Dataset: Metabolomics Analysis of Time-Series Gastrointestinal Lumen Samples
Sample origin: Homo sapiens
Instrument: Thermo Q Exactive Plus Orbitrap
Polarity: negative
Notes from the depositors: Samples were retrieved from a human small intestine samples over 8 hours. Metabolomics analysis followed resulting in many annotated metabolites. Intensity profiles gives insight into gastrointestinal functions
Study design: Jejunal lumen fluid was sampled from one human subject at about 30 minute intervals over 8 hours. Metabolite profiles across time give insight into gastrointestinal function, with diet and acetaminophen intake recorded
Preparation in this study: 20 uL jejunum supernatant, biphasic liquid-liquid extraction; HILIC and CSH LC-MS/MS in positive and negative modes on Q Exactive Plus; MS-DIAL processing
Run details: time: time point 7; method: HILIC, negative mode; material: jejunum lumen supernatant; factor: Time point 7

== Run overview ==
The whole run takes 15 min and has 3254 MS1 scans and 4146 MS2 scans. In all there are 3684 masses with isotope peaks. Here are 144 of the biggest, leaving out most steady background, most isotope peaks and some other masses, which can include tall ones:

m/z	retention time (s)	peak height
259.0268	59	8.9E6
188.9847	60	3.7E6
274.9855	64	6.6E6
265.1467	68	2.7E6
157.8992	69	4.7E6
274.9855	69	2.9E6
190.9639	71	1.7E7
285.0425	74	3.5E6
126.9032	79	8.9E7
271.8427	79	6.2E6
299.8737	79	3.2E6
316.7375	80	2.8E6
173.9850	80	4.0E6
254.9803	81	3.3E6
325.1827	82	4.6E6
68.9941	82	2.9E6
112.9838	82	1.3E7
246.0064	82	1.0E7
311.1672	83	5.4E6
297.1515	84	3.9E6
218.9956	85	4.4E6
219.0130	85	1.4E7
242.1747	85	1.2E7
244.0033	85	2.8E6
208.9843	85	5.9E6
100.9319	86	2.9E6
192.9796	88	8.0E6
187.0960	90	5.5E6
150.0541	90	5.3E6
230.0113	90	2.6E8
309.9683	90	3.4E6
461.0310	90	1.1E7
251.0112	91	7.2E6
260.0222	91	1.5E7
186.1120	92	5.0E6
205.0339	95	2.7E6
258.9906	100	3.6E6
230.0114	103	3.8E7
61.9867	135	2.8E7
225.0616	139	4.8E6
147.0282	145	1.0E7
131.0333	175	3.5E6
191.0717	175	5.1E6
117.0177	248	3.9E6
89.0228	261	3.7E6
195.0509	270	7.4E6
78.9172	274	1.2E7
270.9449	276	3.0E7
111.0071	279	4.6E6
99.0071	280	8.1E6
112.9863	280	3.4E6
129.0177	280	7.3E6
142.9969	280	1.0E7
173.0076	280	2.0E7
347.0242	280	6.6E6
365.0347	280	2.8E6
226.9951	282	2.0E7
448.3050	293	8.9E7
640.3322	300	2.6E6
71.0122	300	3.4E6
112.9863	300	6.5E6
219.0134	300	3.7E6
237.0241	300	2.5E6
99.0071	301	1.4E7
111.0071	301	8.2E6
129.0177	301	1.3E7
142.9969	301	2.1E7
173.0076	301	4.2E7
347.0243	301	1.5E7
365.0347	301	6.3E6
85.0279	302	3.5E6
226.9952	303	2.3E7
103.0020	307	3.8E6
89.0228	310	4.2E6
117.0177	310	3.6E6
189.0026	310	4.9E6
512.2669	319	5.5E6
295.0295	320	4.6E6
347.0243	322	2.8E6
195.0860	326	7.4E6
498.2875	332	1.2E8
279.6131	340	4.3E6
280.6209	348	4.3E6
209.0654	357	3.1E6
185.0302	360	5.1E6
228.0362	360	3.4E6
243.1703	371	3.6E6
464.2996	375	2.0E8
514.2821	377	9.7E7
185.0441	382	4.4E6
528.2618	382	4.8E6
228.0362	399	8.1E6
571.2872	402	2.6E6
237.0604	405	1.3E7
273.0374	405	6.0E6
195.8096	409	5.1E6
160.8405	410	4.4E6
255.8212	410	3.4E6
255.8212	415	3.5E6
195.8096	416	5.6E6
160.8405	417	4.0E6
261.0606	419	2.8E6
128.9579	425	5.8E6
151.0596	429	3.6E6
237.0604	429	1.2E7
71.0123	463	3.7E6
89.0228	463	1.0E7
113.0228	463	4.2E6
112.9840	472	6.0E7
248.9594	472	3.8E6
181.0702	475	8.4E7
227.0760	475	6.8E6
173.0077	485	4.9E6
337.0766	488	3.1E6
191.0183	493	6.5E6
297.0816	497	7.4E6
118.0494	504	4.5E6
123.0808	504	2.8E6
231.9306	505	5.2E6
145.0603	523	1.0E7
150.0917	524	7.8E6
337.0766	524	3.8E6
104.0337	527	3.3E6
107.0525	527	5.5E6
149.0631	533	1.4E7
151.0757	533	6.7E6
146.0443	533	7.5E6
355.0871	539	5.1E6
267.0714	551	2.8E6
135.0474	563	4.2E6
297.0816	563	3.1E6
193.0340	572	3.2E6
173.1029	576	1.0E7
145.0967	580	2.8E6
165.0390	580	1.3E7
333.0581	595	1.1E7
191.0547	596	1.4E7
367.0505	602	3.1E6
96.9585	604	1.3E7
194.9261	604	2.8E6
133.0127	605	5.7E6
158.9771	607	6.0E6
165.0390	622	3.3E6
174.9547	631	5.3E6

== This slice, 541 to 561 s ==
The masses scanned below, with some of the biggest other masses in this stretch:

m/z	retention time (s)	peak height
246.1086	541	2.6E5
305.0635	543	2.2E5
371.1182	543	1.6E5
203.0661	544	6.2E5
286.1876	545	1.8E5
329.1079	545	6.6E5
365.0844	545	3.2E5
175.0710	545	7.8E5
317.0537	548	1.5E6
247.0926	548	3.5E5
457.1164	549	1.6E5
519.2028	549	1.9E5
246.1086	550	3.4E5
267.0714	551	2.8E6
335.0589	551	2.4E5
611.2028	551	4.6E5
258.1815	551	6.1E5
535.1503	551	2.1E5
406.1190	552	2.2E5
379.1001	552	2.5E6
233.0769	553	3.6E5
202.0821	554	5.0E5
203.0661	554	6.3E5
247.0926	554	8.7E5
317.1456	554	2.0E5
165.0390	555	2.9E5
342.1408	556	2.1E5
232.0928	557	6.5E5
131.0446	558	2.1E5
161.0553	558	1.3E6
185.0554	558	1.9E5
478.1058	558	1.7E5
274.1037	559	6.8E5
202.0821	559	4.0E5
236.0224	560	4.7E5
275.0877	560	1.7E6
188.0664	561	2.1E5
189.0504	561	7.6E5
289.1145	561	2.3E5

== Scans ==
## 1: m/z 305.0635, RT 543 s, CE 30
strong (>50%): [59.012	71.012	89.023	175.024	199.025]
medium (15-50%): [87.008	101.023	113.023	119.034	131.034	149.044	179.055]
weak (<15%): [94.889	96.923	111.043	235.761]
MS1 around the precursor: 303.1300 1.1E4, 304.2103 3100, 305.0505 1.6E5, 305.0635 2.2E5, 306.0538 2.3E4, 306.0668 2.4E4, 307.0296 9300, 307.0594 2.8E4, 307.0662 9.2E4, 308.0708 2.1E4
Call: Likely formula C9H18O9 ([M+Cl]-, ion C9H18ClO9-). This scan alone may not settle the call.
Annotated peaks:
  179.055 = C6H11O6- (loss of C3H7ClO3)
  175.024 = C6H7O6-
  149.044 = C5H9O5- (loss of C4H9ClO4)
  131.034 = C5H7O4-
  119.034 = C4H7O4- (loss of C5H11ClO5)
  113.023 = C5H5O3-
  111.043 = C6H7O2-
  101.023 = C4H5O3-
  89.023 = C3H5O3-
  87.008 = C3H3O3-
  71.012 = C3H3O2-
  59.012 = C2H3O2-

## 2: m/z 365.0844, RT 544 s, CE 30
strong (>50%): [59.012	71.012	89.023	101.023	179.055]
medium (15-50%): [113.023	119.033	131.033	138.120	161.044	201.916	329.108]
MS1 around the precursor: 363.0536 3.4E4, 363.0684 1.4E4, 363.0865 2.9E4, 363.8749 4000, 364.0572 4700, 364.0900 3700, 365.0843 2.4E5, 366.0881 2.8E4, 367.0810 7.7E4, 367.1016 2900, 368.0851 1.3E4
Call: Ion formula probably C11H22ClO11-. This ion alone may not settle the call.
Annotated peaks:
  329.108 = C11H21O11- (loss of HCl)
  179.055 = C6H11O6- (loss of C5H11ClO5)
  161.044 = C6H9O5-
  131.033 = C5H7O4-
  119.033 = C4H7O4-
  113.023 = C5H5O3-
  101.023 = C4H5O3-
  89.023 = C3H5O3-
  71.012 = C3H3O2-
  59.012 = C2H3O2-

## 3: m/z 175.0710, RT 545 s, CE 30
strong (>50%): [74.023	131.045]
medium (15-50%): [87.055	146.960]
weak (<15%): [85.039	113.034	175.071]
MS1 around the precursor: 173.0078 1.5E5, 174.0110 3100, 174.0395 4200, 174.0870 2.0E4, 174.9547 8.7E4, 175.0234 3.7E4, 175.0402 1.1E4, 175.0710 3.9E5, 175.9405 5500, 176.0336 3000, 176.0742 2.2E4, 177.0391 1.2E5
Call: Likely formula C6H12N2O4 ([M-H]-, ion C6H11N2O4-). Likely class: Carboxylic acids and derivatives.
Structure candidates for C6H12N2O4 [M-H]-, most likely first:
  H-Thr-Gly-OH, CC(O)C(N)C(=O)NCC(=O)O: 0.49
  Glycyl-dl-threonine, CC(O)C(NC(=O)CN)C(=O)O: 0.23
  not listed: 0.28
Annotated peaks:
  175.071 = C6H11N2O4- (precursor)
  131.045 = C4H7N2O3- (loss of C2H4O)
  113.034 = C4H5N2O2- (loss of C2H6O2)
  87.055 = C3H7N2O- (loss of C3H4O3)
  85.039 = C3H5N2O- (loss of C3H6O3)
  74.023 = C2H4NO2- (loss of C4H7NO2)

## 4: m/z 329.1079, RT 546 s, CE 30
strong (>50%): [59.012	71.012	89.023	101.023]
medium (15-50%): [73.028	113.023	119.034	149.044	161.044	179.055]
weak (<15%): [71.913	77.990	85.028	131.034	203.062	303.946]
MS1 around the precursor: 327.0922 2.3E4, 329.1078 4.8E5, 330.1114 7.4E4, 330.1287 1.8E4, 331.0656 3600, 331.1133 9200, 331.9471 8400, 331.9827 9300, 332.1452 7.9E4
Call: Composition C11H21O11-; not identified further.
Annotated peaks:
  179.055 = C6H11O6- (loss of C5H10O5)
  161.044 = C6H9O5- (loss of C5H12O6)
  149.044 = C5H9O5- (loss of C6H12O6)
  131.034 = C5H7O4- (loss of C6H14O7)
  119.034 = C4H7O4-
  113.023 = C5H5O3-
  101.023 = C4H5O3-
  89.023 = C3H5O3-
  85.028 = C4H5O2-
  73.028 = C3H5O2-
  71.012 = C3H3O2-
  59.012 = C2H3O2-

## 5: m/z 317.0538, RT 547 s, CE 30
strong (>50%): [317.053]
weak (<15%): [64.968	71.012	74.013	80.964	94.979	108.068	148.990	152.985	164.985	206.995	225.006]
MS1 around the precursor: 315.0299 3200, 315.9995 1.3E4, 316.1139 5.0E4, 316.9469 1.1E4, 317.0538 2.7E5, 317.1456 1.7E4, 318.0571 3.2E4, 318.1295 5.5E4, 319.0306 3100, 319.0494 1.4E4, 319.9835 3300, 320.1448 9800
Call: Likely formula C9H18O10S ([M-H]-, ion C9H17O10S-).
Structure candidates for C9H18O10S [M-H]-, most likely first:
  O=S(=O)(O)CC1OC(OCC(O)CO)C(O)C(O)C1O: 0.44
  O=S(=O)(O)CC1OC(OC(CO)CO)C(O)C(O)C1O: 0.19
  not listed: 0.37
Annotated peaks:
  317.053 = C9H17O10S- (precursor)
  225.006 = C6H9O7S- (loss of C3H8O3)
  206.995 = C6H7O6S-
  164.985 = C4H5O5S- (loss of C5H12O5)
  152.985 = C3H5O5S- (loss of C6H12O5)
  148.990 = C4H5O4S- (loss of C5H12O6)
  94.979 = CH3O3S-
  80.964 = HO3S-
  71.012 = C3H3O2-
  64.968 = HO2S-

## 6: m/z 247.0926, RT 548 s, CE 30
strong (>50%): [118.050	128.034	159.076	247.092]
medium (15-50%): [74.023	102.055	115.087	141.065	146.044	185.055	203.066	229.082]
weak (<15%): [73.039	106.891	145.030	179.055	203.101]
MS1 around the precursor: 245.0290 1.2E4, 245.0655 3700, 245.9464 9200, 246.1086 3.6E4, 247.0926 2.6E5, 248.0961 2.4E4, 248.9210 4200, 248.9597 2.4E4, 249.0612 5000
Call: Tentatively Thr-Glu, CC(O)C(N)C(=O)NC(CCC(=O)O)C(=O)O or a related isomer (C9H16N2O6, [M-H]-). Likely class: Carboxylic acids and derivatives.
Annotated peaks:
  247.092 = C9H15N2O6- (precursor)
  229.082 = C9H13N2O5- (loss of H2O)
  203.101 = C8H15N2O4- (loss of CO2)
  203.066 = C7H11N2O5- (loss of C2H4O)
  185.055 = C7H9N2O4- (loss of C2H6O2)
  179.055 = C6H11O6- (loss of C3H4N2)
  159.076 = C6H11N2O3- (loss of C3H4O3)
  146.044 = C5H8NO4- (loss of C4H7NO2)
  141.065 = C6H9N2O2- (loss of C3H6O4)
  128.034 = C5H6NO3- (loss of C4H9NO3)
  118.050 = C4H8NO3- (loss of C5H7NO3)
  115.087 = C5H11N2O- (loss of C4H4O5)
  102.055 = C4H8NO2- (loss of C5H7NO4)
  74.023 = C2H4NO2- (loss of C7H11NO4)
  73.039 = C2H5N2O- (loss of C7H10O5)

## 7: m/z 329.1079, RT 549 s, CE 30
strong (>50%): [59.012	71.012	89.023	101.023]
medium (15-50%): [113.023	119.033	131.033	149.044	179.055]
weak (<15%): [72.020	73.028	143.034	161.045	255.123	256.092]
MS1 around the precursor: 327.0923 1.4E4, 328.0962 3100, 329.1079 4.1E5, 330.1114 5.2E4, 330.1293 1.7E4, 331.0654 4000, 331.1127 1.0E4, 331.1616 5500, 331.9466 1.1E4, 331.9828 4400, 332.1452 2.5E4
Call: Composition C11H21O11-; not identified further.
Annotated peaks:
  179.055 = C6H11O6- (loss of C5H10O5)
  161.045 = C6H9O5- (loss of C5H12O6)
  149.044 = C5H9O5- (loss of C6H12O6)
  143.034 = C6H7O4-
  131.033 = C5H7O4- (loss of C6H14O7)
  119.033 = C4H7O4-
  113.023 = C5H5O3-
  101.023 = C4H5O3-
  89.023 = C3H5O3-
  73.028 = C3H5O2-
  71.012 = C3H3O2-
  59.012 = C2H3O2-

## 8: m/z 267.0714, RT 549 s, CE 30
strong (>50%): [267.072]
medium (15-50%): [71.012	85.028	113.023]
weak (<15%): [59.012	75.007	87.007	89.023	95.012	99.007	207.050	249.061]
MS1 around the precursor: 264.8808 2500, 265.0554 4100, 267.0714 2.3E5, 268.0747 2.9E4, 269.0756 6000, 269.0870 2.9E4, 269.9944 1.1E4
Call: Likely formula C9H16O9 ([M-H]-, ion C9H15O9-).
Structure candidates for C9H16O9 [M-H]-, most likely first:
  O=C(O)C1OC(OCC(O)CO)C(O)C(O)C1O (in silico): 0.06
  O=C(O)C1OC(C(O)C(O)CO)C(O)C(O)C1O: 0.05
  O=C(O)C1OC(OC(CO)CO)C(O)C(O)C1O (in silico): 0.04
  not listed: 0.85
Annotated peaks:
  267.072 = C9H15O9- (precursor)
  249.061 = C9H13O8- (loss of H2O)
  207.050 = C7H11O7- (loss of C2H4O2)
  113.023 = C5H5O3- (loss of C4H10O6)
  99.007 = C4H3O3- (loss of C5H12O6)
  95.012 = C5H3O2-
  89.023 = C3H5O3- (loss of C6H10O6)
  87.007 = C3H3O3- (loss of C6H12O6)
  85.028 = C4H5O2- (loss of C5H10O7)
  75.007 = C2H3O3- (loss of C7H12O6)
  71.012 = C3H3O2- (loss of C6H12O7)
  59.012 = C2H3O2-

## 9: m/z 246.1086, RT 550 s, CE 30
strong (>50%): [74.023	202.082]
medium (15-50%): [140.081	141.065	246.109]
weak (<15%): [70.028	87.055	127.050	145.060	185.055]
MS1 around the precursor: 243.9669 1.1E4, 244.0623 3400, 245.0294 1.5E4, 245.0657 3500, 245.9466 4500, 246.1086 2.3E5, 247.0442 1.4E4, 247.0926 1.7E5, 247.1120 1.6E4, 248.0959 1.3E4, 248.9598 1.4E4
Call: Likely formula C9H17N3O5 ([M-H]-, ion C9H16N3O5-). Likely class: Carboxylic acids and derivatives.
Annotated peaks:
  246.109 = C9H16N3O5- (precursor)
  202.082 = C7H12N3O4- (loss of C2H4O)
  185.055 = C7H9N2O4- (loss of C2H7NO)
  145.060 = C5H9N2O3- (loss of C4H7NO2)
  141.065 = C6H9N2O2- (loss of C3H7NO3)
  140.081 = C6H10N3O- (loss of C3H6O4)
  127.050 = C5H7N2O2- (loss of C4H9NO3)
  87.055 = C3H7N2O- (loss of C6H9NO4)
  74.023 = C2H4NO2- (loss of C7H12N2O3)
  70.028 = C3H4NO- (loss of C6H12N2O4)

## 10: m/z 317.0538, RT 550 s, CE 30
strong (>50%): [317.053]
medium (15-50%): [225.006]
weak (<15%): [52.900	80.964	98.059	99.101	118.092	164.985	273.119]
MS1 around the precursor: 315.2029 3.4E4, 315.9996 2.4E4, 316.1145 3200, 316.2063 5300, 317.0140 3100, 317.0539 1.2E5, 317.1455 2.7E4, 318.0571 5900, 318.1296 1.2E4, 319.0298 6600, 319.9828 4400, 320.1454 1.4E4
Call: Tentatively O=S(=O)(O)CC1OC(OCC(O)CO)C(O)C(O)C1O or a related isomer (C9H18O10S, [M-H]-).
Annotated peaks:
  317.053 = C9H17O10S- (precursor)
  225.006 = C6H9O7S- (loss of C3H8O3)
  164.985 = C4H5O5S- (loss of C5H12O5)
  80.964 = HO3S-

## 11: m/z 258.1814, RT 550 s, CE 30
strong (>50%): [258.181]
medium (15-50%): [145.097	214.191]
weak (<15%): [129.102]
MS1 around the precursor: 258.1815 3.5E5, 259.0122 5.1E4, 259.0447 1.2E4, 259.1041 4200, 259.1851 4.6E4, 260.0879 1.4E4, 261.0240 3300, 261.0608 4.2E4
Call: Likely formula C12H25N3O3 ([M-H]-, ion C12H24N3O3-). Likely class: Carboxylic acids and derivatives.
Structure candidates for C12H25N3O3 [M-H]-, most likely first:
  isoleucyl-lysine, CCC(C)C(N)C(=O)NC(CCCCN)C(=O)O: 0.19
  leucyllysine, CC(C)CC(N)C(=O)NC(CCCCN)C(=O)O: 0.12
  2-amino-6-(6-aminohexanoylamino)hexanoic acid, NCCCCCC(=O)NCCCCC(N)C(=O)O: 0.04
  not listed: 0.65
Annotated peaks:
  258.181 = C12H24N3O3- (precursor)
  214.191 = C11H24N3O- (loss of CO2)
  145.097 = C6H13N2O2- (loss of C6H11NO)
  129.102 = C6H13N2O- (loss of C6H11NO2)

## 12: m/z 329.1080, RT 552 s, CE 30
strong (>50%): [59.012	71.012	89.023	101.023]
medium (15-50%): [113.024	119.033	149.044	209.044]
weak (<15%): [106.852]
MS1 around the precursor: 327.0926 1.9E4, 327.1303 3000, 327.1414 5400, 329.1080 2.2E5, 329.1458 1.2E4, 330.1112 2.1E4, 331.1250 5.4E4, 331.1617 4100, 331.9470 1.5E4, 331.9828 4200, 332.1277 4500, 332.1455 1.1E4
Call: Likely formula C11H22O11 ([M-H]-, ion C11H21O11-).
Structure candidates for C11H22O11 [M-H]-, most likely first:
  OCC(O)C(OC1OC(CO)C(O)C(O)C1O)C(O)C(O)O: 0.14
  OCC1OC(OCC(O)C(O)C(O)C(O)O)C(O)C(O)C1O: 0.04
  OCC(O)C(O)C(O)C(O)OC1OC(CO)C(O)C(O)C1O (in silico): 0.04
  not listed: 0.78
Annotated peaks:
  209.044 = C10H9O5-
  149.044 = C5H9O5- (loss of C6H12O6)
  119.033 = C4H7O4-
  113.024 = C5H5O3-
  101.023 = C4H5O3-
  89.023 = C3H5O3-
  71.012 = C3H3O2-
  59.012 = C2H3O2-

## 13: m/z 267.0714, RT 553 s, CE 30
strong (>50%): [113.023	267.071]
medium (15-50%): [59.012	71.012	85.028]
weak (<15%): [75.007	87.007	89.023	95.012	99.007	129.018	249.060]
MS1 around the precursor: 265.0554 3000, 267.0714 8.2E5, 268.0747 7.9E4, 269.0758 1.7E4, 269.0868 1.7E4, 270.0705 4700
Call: Likely formula C9H16O9 ([M-H]-, ion C9H15O9-).
Structure candidates for C9H16O9 [M-H]-, most likely first:
  O=C(O)C1OC(OCC(O)CO)C(O)C(O)C1O (in silico): 0.06
  O=C(O)C1OC(C(O)C(O)CO)C(O)C(O)C1O: 0.05
  O=C(O)C1OC(OC(CO)CO)C(O)C(O)C1O (in silico): 0.04
  not listed: 0.85
Annotated peaks:
  267.071 = C9H15O9- (precursor)
  249.060 = C9H13O8- (loss of H2O)
  129.018 = C5H5O4- (loss of C4H10O5)
  113.023 = C5H5O3- (loss of C4H10O6)
  99.007 = C4H3O3- (loss of C5H12O6)
  95.012 = C5H3O2-
  89.023 = C3H5O3- (loss of C6H10O6)
  87.007 = C3H3O3- (loss of C6H12O6)
  85.028 = C4H5O2- (loss of C5H10O7)
  75.007 = C2H3O3- (loss of C7H12O6)
  71.012 = C3H3O2- (loss of C6H12O7)
  59.012 = C2H3O2-

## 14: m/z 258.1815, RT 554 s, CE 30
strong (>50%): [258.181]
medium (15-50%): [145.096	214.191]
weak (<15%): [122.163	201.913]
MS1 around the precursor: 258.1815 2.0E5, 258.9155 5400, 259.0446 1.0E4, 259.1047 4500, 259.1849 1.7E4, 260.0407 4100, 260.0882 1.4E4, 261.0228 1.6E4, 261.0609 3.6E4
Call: Likely formula C12H25N3O3 ([M-H]-, ion C12H24N3O3-). Likely class: Carboxylic acids and derivatives.
Structure candidates for C12H25N3O3 [M-H]-, most likely first:
  2-amino-6-(6-aminohexanoylamino)hexanoic acid, NCCCCCC(=O)NCCCCC(N)C(=O)O: 0.12
  CN(C)CCCC(=O)NC(CCCCN)C(=O)O (in silico): 0.09
  isoleucyl-lysine, CCC(C)C(N)C(=O)NC(CCCCN)C(=O)O: 0.05
  leucyllysine, CC(C)CC(N)C(=O)NC(CCCCN)C(=O)O: 0.04
  6-amino-2-(5-aminohexanoylamino)hexanoic acid, CC(N)CCCC(=O)NC(CCCCN)C(=O)O: 0.03
  not listed: 0.67
Annotated peaks:
  258.181 = C12H24N3O3- (precursor)
  214.191 = C11H24N3O- (loss of CO2)
  145.096 = C6H13N2O2- (loss of C6H11NO)

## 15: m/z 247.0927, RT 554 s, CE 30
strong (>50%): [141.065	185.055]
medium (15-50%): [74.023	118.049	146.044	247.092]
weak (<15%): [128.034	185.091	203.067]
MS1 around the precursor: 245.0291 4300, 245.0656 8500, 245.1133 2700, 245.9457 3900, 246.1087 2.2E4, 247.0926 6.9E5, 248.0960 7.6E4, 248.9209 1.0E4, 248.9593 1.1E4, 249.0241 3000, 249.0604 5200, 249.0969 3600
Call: Glu-Thr, C9H16N2O6, [M-H]-, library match (level 2). SMILES CC(O)C(NC(=O)C(N)CCC(=O)O)C(=O)O No standard was run, so an isomer is possible. (Carboxylic acids and derivatives).
Annotated peaks:
  247.092 = C9H15N2O6- (precursor)
  203.067 = C7H11N2O5- (loss of C2H4O)
  185.091 = C8H13N2O3- (loss of CH2O3)
  185.055 = C7H9N2O4- (loss of C2H6O2)
  146.044 = C5H8NO4- (piece *C(=O)NC(C(=O)O)C(C)O)
  141.065 = C6H9N2O2- (loss of C3H6O4)
  128.034 = C5H6NO3- (piece *C(=O)C(N)CCC(=O)O)
  118.049 = C4H8NO3- (piece *NC(C(=O)O)C(C)O)
  74.023 = C2H4NO2- glycinate

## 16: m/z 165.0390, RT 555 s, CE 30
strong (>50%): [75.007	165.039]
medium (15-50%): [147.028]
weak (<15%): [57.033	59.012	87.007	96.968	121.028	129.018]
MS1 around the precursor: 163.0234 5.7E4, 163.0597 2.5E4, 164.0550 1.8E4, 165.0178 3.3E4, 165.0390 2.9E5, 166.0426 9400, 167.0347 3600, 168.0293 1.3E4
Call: Composition C5H9O6-; not identified further. Likely class: Organooxygen compounds.
Annotated peaks:
  165.039 = C5H9O6- (precursor)
  147.028 = C5H7O5- (loss of H2O)
  129.018 = C5H5O4- (loss of 2 H2O)
  87.007 = C3H3O3- (loss of C2H6O3)
  75.007 = C2H3O3- (loss of C3H6O3)
  59.012 = C2H3O2- (loss of C3H6O4)
  57.033 = C3H5O- (loss of C2H4O5)

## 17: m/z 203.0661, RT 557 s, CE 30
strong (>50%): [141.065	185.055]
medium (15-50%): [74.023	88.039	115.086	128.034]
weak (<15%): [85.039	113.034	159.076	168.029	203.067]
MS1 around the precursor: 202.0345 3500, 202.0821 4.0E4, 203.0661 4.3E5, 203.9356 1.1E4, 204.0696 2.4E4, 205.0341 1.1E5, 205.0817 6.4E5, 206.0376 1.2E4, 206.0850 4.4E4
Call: Likely formula C7H12N2O5 ([M-H]-, ion C7H11N2O5-). Likely class: Carboxylic acids and derivatives.
Structure candidates for C7H12N2O5 [M-H]-, most likely first:
  aspartylalanine, CC(NC(=O)C(N)CC(=O)O)C(=O)O: 0.06
  NC(CCC(=O)O)C(=O)NCC(=O)O: 0.05
  glycyl-glutamate, NCC(=O)NC(CCC(=O)O)C(=O)O: 0.04
  not listed: 0.85
Annotated peaks:
  203.067 = C7H11N2O5- (precursor)
  185.055 = C7H9N2O4- (loss of H2O)
  168.029 = C7H6NO4- (loss of H2O + NH3)
  159.076 = C6H11N2O3- (loss of CO2)
  141.065 = C6H9N2O2- (loss of CH2O3)
  128.034 = C5H6NO3- (loss of C2H5NO2)
  115.086 = C5H11N2O- (loss of C2O4)
  113.034 = C4H5N2O2- (loss of C3H6O3)
  88.039 = C3H6NO2- (loss of C4H5NO3)
  85.039 = C3H5N2O- (loss of C4H6O4)
  74.023 = C2H4NO2- (loss of C5H7NO3)

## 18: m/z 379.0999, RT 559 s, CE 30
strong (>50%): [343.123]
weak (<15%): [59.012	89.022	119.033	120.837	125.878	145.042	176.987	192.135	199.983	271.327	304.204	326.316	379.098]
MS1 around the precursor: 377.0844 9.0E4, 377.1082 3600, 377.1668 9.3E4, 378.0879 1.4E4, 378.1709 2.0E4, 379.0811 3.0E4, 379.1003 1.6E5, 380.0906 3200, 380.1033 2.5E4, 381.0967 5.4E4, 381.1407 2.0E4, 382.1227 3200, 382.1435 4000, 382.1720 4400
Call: Tentatively maltitol, OCC(O)C(O)C(OC1OC(CO)C(O)C(O)C1O)C(O)CO or a related isomer (C12H24O11, [M+Cl]-).
Annotated peaks:
  379.098 = C12H24ClO11- (precursor)
  343.123 = C12H23O11- (loss of HCl)
  145.042 = C7H10ClO-
  119.033 = C4H7O4-
  89.022 = C3H5O3-
  59.012 = C2H3O2-

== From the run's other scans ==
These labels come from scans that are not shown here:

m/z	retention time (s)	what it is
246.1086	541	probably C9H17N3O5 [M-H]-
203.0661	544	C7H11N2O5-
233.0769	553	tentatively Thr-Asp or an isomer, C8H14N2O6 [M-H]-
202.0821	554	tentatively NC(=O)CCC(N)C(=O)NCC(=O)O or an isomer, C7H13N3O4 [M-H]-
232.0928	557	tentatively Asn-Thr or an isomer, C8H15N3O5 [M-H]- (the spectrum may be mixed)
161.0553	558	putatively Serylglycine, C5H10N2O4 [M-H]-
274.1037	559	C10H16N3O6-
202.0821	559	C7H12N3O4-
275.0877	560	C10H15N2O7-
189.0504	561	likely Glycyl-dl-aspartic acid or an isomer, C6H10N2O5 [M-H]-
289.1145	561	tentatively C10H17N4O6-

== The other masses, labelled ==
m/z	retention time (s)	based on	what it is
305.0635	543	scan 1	probably C9H18O9 [M+Cl]-
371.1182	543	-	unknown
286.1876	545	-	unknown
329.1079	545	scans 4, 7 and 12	probably C11H22O11 [M-H]-
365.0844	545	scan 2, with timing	probably [M+Cl]- of the molecule that gives 329.1079 (C11H22O11)
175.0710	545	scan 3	probably C6H12N2O4 [M-H]-
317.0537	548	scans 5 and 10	tentatively O=S(=O)(O)CC1OC(OCC(O)CO)C(O)C(O)C1O or an isomer, C9H18O10S [M-H]-
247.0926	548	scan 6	tentatively Thr-Glu or an isomer, C9H16N2O6 [M-H]-
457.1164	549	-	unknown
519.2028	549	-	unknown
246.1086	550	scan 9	probably C9H17N3O5 [M-H]-
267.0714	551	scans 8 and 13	probably C9H16O9 [M-H]-
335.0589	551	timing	probably [M-H+HCOONa]- of the molecule that gives 267.0714 (C9H16O9)
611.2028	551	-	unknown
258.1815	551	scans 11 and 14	probably C12H25N3O3 [M-H]-
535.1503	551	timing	probably [2M-H]- of the molecule that gives 267.0714 (C9H16O9)
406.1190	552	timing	probably [M+NO3]- of the molecule that gives 379.1001 (tentatively maltitol or an isomer)
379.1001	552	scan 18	tentatively maltitol or an isomer, C12H24O11 [M+Cl]-
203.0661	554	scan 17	probably C7H12N2O5 [M-H]-
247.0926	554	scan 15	putatively Glu-Thr, C9H16N2O6 [M-H]-
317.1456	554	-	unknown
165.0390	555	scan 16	C5H9O6-
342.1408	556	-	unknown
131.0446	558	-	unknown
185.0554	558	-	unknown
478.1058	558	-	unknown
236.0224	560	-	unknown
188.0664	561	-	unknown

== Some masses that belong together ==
- At 545 s, 2 masses probably come from one molecule, C11H22O11: 329.1079 [M-H]- and 365.0844 [M+Cl]-.
- At 551 s, 3 masses probably come from one molecule, C9H16O9: 267.0714 [M-H]-, 335.0589 [M-H+HCOONa]- and 535.1503 [2M-H]-.
- At 552 s, 2 masses probably come from one molecule, tentatively maltitol or an isomer (C12H24O11): 379.1001 [M+Cl]- and 406.1190 [M+NO3]-.